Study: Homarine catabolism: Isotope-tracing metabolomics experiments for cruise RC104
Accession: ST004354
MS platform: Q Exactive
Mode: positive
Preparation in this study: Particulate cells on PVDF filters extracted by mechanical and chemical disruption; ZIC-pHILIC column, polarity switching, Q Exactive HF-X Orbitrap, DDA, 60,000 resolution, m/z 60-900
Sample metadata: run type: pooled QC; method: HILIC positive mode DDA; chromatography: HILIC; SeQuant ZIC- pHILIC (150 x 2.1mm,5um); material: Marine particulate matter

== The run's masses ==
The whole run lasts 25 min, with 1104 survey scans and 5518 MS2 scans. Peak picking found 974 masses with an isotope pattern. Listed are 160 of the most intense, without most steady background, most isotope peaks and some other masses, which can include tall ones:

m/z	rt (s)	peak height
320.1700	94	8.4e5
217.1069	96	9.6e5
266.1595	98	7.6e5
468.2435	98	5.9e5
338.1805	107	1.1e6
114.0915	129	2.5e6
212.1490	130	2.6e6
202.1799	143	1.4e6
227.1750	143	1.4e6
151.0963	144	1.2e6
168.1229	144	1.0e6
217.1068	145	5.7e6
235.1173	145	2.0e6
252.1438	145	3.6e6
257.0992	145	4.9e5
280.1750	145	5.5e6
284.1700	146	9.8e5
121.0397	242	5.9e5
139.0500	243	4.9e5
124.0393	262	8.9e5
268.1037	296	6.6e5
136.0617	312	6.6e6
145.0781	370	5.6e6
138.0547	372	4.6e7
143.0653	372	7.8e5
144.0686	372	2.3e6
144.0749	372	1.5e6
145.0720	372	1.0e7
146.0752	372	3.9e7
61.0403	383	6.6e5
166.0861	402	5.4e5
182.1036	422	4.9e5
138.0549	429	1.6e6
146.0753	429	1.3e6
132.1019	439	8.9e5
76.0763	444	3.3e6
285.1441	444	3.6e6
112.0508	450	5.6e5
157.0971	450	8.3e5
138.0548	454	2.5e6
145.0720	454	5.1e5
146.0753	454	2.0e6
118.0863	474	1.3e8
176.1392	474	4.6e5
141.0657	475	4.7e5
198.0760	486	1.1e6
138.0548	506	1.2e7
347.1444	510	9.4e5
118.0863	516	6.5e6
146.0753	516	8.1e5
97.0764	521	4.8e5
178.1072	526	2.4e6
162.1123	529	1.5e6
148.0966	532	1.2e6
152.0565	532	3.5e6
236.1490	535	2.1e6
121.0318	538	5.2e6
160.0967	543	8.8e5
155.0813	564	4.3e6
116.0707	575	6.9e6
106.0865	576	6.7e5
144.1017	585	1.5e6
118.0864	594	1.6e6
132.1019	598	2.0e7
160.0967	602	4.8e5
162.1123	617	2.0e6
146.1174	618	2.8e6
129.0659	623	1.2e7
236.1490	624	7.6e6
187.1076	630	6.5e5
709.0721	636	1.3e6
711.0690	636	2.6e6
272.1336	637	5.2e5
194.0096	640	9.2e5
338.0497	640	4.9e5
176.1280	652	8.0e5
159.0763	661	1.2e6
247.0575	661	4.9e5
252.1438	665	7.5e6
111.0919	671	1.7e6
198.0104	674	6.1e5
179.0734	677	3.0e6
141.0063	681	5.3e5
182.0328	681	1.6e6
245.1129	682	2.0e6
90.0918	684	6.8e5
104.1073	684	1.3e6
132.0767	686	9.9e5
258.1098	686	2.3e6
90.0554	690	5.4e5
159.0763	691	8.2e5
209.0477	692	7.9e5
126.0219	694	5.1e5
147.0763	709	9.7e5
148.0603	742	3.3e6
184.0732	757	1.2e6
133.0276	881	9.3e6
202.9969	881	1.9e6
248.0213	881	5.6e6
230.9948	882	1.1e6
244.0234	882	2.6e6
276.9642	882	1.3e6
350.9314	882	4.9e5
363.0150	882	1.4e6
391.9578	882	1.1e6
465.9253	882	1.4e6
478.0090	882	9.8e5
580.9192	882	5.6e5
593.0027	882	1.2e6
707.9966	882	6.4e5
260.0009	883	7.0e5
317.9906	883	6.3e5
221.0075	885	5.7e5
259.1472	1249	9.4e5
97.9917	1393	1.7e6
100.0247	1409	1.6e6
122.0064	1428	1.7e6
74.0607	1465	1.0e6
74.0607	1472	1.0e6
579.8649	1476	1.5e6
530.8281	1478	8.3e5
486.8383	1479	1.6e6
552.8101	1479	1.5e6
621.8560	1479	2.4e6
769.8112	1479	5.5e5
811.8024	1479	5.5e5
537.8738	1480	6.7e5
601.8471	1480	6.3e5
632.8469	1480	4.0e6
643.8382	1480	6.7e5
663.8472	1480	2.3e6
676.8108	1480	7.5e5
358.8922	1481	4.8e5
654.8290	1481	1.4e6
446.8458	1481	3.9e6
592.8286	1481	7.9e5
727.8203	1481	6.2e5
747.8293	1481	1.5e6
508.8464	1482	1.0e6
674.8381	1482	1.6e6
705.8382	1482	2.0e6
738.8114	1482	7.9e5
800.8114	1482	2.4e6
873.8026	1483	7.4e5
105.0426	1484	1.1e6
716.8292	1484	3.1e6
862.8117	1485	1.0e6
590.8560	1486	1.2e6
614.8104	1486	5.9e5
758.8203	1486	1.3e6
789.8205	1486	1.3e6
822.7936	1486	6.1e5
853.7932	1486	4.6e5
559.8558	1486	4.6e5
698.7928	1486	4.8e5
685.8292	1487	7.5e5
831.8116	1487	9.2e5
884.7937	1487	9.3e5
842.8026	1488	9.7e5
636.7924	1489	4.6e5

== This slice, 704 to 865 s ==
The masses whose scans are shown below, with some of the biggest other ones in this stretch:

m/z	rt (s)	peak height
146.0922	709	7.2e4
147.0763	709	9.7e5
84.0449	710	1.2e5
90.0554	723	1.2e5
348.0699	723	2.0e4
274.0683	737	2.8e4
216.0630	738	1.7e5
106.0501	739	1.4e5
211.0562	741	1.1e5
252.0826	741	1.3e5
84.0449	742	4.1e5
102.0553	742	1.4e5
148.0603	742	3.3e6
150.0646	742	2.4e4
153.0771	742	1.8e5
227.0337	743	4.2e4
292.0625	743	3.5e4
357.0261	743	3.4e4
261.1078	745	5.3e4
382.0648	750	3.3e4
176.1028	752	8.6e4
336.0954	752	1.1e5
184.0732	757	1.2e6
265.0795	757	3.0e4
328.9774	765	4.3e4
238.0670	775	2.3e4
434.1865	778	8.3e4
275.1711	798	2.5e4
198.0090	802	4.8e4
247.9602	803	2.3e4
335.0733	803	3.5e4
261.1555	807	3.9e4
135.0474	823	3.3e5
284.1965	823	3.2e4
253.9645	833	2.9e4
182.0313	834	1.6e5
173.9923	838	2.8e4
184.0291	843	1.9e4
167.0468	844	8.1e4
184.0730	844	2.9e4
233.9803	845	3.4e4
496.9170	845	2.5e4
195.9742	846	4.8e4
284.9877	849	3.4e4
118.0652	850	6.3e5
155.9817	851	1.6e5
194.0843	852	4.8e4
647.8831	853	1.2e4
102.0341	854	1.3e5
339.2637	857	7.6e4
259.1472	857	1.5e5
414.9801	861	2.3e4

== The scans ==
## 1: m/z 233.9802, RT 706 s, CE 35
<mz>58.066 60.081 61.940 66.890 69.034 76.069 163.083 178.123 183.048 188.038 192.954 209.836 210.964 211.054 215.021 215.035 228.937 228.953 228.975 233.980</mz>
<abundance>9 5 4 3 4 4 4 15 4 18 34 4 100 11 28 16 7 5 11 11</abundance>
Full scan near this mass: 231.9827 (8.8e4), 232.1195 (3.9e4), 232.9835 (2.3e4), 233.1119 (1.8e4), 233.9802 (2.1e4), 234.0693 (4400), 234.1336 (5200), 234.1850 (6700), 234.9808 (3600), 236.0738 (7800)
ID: Likely inorganic or metal-containing ion.

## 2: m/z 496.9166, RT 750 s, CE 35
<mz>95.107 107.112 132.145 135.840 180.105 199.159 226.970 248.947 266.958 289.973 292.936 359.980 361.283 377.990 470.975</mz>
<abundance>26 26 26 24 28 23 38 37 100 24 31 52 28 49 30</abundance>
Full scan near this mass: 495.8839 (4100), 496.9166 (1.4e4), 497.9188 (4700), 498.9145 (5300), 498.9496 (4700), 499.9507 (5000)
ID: Likely inorganic or metal-containing ion. A better scan would help confirm this.

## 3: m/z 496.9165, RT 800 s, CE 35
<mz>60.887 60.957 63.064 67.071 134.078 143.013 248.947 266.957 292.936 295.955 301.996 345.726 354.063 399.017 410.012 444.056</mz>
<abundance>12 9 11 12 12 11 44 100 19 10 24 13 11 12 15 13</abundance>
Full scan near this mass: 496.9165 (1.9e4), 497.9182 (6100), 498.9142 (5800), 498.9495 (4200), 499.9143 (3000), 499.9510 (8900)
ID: Likely inorganic or metal-containing ion. A better scan would help confirm this.

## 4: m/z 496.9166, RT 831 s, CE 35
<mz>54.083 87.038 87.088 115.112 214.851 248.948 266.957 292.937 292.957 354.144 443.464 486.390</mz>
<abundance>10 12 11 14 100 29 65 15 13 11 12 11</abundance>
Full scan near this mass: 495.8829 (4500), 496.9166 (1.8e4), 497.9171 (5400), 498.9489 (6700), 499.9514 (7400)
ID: Likely inorganic or metal-containing ion.

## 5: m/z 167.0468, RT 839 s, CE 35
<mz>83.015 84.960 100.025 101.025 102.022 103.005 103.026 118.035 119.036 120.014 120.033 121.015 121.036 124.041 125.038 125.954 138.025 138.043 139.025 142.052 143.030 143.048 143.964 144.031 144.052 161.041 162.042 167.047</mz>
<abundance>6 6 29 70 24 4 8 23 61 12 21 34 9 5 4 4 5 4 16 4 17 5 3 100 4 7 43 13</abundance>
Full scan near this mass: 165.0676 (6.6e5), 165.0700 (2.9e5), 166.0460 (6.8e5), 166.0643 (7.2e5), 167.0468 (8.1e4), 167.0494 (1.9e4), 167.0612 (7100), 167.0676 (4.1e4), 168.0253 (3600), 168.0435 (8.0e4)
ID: No confident formula. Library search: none.

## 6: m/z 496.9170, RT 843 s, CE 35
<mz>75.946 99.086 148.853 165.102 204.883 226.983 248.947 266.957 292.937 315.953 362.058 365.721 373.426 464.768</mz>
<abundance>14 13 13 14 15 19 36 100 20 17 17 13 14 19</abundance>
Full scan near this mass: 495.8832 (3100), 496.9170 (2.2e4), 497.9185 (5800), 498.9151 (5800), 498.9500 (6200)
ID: Likely inorganic or metal-containing ion.

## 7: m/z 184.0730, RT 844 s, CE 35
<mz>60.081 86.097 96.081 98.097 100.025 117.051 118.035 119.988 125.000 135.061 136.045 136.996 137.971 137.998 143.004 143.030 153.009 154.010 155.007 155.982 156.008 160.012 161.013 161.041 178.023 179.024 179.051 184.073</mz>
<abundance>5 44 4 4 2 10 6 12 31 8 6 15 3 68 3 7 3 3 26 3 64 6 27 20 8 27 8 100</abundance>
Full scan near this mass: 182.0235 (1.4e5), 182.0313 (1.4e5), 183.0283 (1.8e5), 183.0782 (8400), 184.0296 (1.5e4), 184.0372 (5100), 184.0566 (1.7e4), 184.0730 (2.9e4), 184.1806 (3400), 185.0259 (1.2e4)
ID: Ion formula C5H15NO4P+; adduct and structure open. A better scan would help confirm this. Some main peaks are unassigned, so the spectrum may be mixed. The spectrum may be mixed.

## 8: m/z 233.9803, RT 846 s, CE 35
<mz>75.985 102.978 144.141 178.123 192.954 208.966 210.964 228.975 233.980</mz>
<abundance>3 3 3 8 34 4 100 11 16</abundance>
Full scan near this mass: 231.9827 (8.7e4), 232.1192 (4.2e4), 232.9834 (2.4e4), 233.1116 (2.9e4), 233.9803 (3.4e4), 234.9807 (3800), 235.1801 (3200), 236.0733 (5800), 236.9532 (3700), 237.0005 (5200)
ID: Likely inorganic or metal-containing ion.

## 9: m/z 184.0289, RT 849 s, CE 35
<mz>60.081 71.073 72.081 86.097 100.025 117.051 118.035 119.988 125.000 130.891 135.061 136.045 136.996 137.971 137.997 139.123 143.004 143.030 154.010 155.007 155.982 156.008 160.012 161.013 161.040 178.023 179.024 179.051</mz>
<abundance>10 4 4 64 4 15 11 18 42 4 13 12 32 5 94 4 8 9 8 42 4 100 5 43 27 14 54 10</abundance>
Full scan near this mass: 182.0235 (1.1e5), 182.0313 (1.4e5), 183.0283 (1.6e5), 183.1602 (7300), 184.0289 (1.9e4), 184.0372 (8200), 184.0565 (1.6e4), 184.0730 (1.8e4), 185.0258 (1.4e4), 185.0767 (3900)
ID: Likely iron adduct ion: FeC6H12N2O+. The spectrum may be mixed.

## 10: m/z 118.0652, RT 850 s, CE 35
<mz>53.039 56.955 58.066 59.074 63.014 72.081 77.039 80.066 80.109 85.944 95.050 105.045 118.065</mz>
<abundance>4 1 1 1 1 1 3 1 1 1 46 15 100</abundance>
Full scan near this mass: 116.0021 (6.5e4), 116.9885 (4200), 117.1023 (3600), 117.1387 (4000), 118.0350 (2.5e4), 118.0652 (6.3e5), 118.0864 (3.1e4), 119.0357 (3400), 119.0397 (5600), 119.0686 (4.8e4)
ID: Best ion formula, uncertain: C8H8N+.

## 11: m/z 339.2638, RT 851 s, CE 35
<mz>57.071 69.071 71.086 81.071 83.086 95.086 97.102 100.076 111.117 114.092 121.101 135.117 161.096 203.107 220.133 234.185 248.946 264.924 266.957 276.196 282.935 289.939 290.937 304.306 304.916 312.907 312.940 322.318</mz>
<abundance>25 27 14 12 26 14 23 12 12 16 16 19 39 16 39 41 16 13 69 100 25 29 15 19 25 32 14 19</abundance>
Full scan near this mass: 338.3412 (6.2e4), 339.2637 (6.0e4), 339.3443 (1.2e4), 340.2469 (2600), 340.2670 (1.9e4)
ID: Best ion formula, uncertain: C19H35N2O3+.
Peaks: 276.196 C17H26NO2+ | 234.185 C15H24NO+ | 161.096 C11H13O+ | 135.117 C10H15+ | 121.101 C9H13+ | 114.092 C6H12NO+ | 111.117 C8H15+ | 100.076 C5H10NO+ | 97.102 C7H13+ | 95.086 C7H11+ | 83.086 C6H11+ | 81.071 C6H9+ | 71.086 C5H11+ | 69.071 C5H9+ | 57.071 C4H9+

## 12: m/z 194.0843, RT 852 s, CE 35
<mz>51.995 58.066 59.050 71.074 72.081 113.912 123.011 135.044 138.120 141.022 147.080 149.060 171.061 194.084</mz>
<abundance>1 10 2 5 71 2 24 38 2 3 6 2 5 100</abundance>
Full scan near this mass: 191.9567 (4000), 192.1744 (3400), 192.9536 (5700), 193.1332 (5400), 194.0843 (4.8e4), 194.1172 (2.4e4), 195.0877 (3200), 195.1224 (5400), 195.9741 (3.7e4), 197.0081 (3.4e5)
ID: Best ion formula, uncertain: C7H16NO3S+.
Peaks: 194.084 C7H16NO3S+ precursor | 123.011 C3H7O3S+ | 72.081 C4H10N+ | 58.066 C3H8N+

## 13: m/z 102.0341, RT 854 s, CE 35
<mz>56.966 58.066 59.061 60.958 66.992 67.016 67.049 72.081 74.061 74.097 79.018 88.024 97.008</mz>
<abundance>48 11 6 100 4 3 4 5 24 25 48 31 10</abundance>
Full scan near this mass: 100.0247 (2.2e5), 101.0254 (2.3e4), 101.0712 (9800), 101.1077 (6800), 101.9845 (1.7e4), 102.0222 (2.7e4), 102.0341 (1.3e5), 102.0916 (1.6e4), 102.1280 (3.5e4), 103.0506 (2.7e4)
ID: No confident formula. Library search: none.

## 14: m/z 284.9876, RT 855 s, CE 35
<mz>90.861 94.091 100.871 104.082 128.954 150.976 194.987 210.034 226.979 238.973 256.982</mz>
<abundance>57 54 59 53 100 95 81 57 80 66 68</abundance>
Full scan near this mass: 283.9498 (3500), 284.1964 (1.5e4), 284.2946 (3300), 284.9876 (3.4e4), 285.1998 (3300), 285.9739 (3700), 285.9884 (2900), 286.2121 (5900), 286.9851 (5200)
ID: Likely inorganic or metal-containing ion.

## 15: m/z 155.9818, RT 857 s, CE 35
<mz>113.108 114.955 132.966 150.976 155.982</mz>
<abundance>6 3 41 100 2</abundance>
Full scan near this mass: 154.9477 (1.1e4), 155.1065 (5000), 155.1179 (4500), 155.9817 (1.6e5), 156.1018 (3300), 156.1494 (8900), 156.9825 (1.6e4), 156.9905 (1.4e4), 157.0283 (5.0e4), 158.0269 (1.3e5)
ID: Likely inorganic or metal-containing ion.

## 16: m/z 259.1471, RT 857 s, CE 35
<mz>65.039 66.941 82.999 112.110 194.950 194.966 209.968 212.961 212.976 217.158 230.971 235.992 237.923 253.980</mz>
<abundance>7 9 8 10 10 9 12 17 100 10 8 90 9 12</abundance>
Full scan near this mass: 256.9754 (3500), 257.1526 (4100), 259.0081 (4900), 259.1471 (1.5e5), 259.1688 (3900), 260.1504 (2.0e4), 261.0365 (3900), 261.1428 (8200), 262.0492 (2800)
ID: Likely inorganic or metal-containing ion. A better scan would help confirm this.

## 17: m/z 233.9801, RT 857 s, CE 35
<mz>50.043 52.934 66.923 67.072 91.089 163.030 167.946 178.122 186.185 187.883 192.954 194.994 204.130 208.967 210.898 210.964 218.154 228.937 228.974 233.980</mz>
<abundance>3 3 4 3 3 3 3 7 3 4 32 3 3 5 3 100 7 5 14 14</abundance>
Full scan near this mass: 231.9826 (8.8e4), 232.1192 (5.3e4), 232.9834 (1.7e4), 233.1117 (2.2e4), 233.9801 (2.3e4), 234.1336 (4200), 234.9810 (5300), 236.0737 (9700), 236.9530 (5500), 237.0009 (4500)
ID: Likely inorganic or metal-containing ion.

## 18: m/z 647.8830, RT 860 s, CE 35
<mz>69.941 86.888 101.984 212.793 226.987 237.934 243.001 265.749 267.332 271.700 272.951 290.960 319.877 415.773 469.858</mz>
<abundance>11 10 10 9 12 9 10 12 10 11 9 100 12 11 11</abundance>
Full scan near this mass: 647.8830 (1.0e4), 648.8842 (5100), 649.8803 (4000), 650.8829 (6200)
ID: Likely inorganic or metal-containing ion.

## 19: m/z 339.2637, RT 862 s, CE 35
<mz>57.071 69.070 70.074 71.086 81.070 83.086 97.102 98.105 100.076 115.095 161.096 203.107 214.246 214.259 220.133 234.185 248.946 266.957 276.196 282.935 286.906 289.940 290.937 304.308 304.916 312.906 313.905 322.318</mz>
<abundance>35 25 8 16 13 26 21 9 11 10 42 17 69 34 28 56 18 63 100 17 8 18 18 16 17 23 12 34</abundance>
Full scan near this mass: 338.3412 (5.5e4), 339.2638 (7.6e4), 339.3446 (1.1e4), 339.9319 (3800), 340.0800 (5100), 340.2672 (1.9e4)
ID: Low-mass fragments fit 100.076 C5H10NO+, 97.102 C7H13+, 83.086 C6H11+, 81.070 C6H9+, 71.086 C5H11+, 69.070 C5H9+. No confident formula. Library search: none.

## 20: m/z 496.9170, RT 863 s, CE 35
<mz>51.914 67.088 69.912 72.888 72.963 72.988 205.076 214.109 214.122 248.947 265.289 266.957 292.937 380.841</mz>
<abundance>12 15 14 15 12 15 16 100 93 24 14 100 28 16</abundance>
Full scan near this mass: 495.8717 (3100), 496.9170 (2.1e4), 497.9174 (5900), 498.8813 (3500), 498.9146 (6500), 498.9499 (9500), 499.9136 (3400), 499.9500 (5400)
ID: Likely inorganic or metal-containing ion. A better scan would help confirm this.

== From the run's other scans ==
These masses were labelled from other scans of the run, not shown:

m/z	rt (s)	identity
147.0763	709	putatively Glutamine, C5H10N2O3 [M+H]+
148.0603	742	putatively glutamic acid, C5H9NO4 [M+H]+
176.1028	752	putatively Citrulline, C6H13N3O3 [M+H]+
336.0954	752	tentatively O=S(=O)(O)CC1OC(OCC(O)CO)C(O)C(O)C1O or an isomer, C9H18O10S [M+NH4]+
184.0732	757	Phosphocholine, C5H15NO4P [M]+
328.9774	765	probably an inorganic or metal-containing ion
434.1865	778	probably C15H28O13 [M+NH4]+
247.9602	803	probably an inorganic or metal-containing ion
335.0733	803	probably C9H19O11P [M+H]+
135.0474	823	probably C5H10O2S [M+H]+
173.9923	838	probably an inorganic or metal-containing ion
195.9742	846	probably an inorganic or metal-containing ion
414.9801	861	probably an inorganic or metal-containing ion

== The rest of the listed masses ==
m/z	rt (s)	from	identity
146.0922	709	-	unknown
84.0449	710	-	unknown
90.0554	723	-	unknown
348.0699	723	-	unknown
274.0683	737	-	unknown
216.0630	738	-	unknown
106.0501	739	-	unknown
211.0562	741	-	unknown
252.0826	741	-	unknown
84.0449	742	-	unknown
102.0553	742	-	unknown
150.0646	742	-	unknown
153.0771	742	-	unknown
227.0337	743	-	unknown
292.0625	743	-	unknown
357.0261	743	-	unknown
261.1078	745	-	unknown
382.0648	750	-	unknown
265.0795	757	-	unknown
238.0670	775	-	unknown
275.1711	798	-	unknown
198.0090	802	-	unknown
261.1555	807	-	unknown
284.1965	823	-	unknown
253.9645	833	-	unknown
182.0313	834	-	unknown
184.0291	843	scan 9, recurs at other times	probably an iron adduct ion (perhaps background, or a peak's tail)
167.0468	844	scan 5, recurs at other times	unknown (perhaps background, or a peak's tail)
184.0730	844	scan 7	probably C5H15NO4P+ (the spectrum may be mixed)
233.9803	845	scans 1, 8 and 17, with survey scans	probably an isotope peak of 231.9827
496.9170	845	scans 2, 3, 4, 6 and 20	probably an inorganic or metal-containing ion
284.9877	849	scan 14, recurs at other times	probably an inorganic or metal-containing ion (perhaps background, or a peak's tail)
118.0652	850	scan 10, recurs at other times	tentatively C8H8N+ (perhaps background, or a peak's tail)
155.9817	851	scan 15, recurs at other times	probably an inorganic or metal-containing ion (perhaps background, or a peak's tail)
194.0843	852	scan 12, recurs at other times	tentatively C7H16NO3S+ (perhaps background, or a peak's tail)
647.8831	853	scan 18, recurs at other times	probably an inorganic or metal-containing ion (perhaps background, or a peak's tail)
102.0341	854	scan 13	unknown
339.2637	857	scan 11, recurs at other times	tentatively C19H35N2O3+ (perhaps background, or a peak's tail)
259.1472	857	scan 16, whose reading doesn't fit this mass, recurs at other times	unknown (perhaps background, or a peak's tail)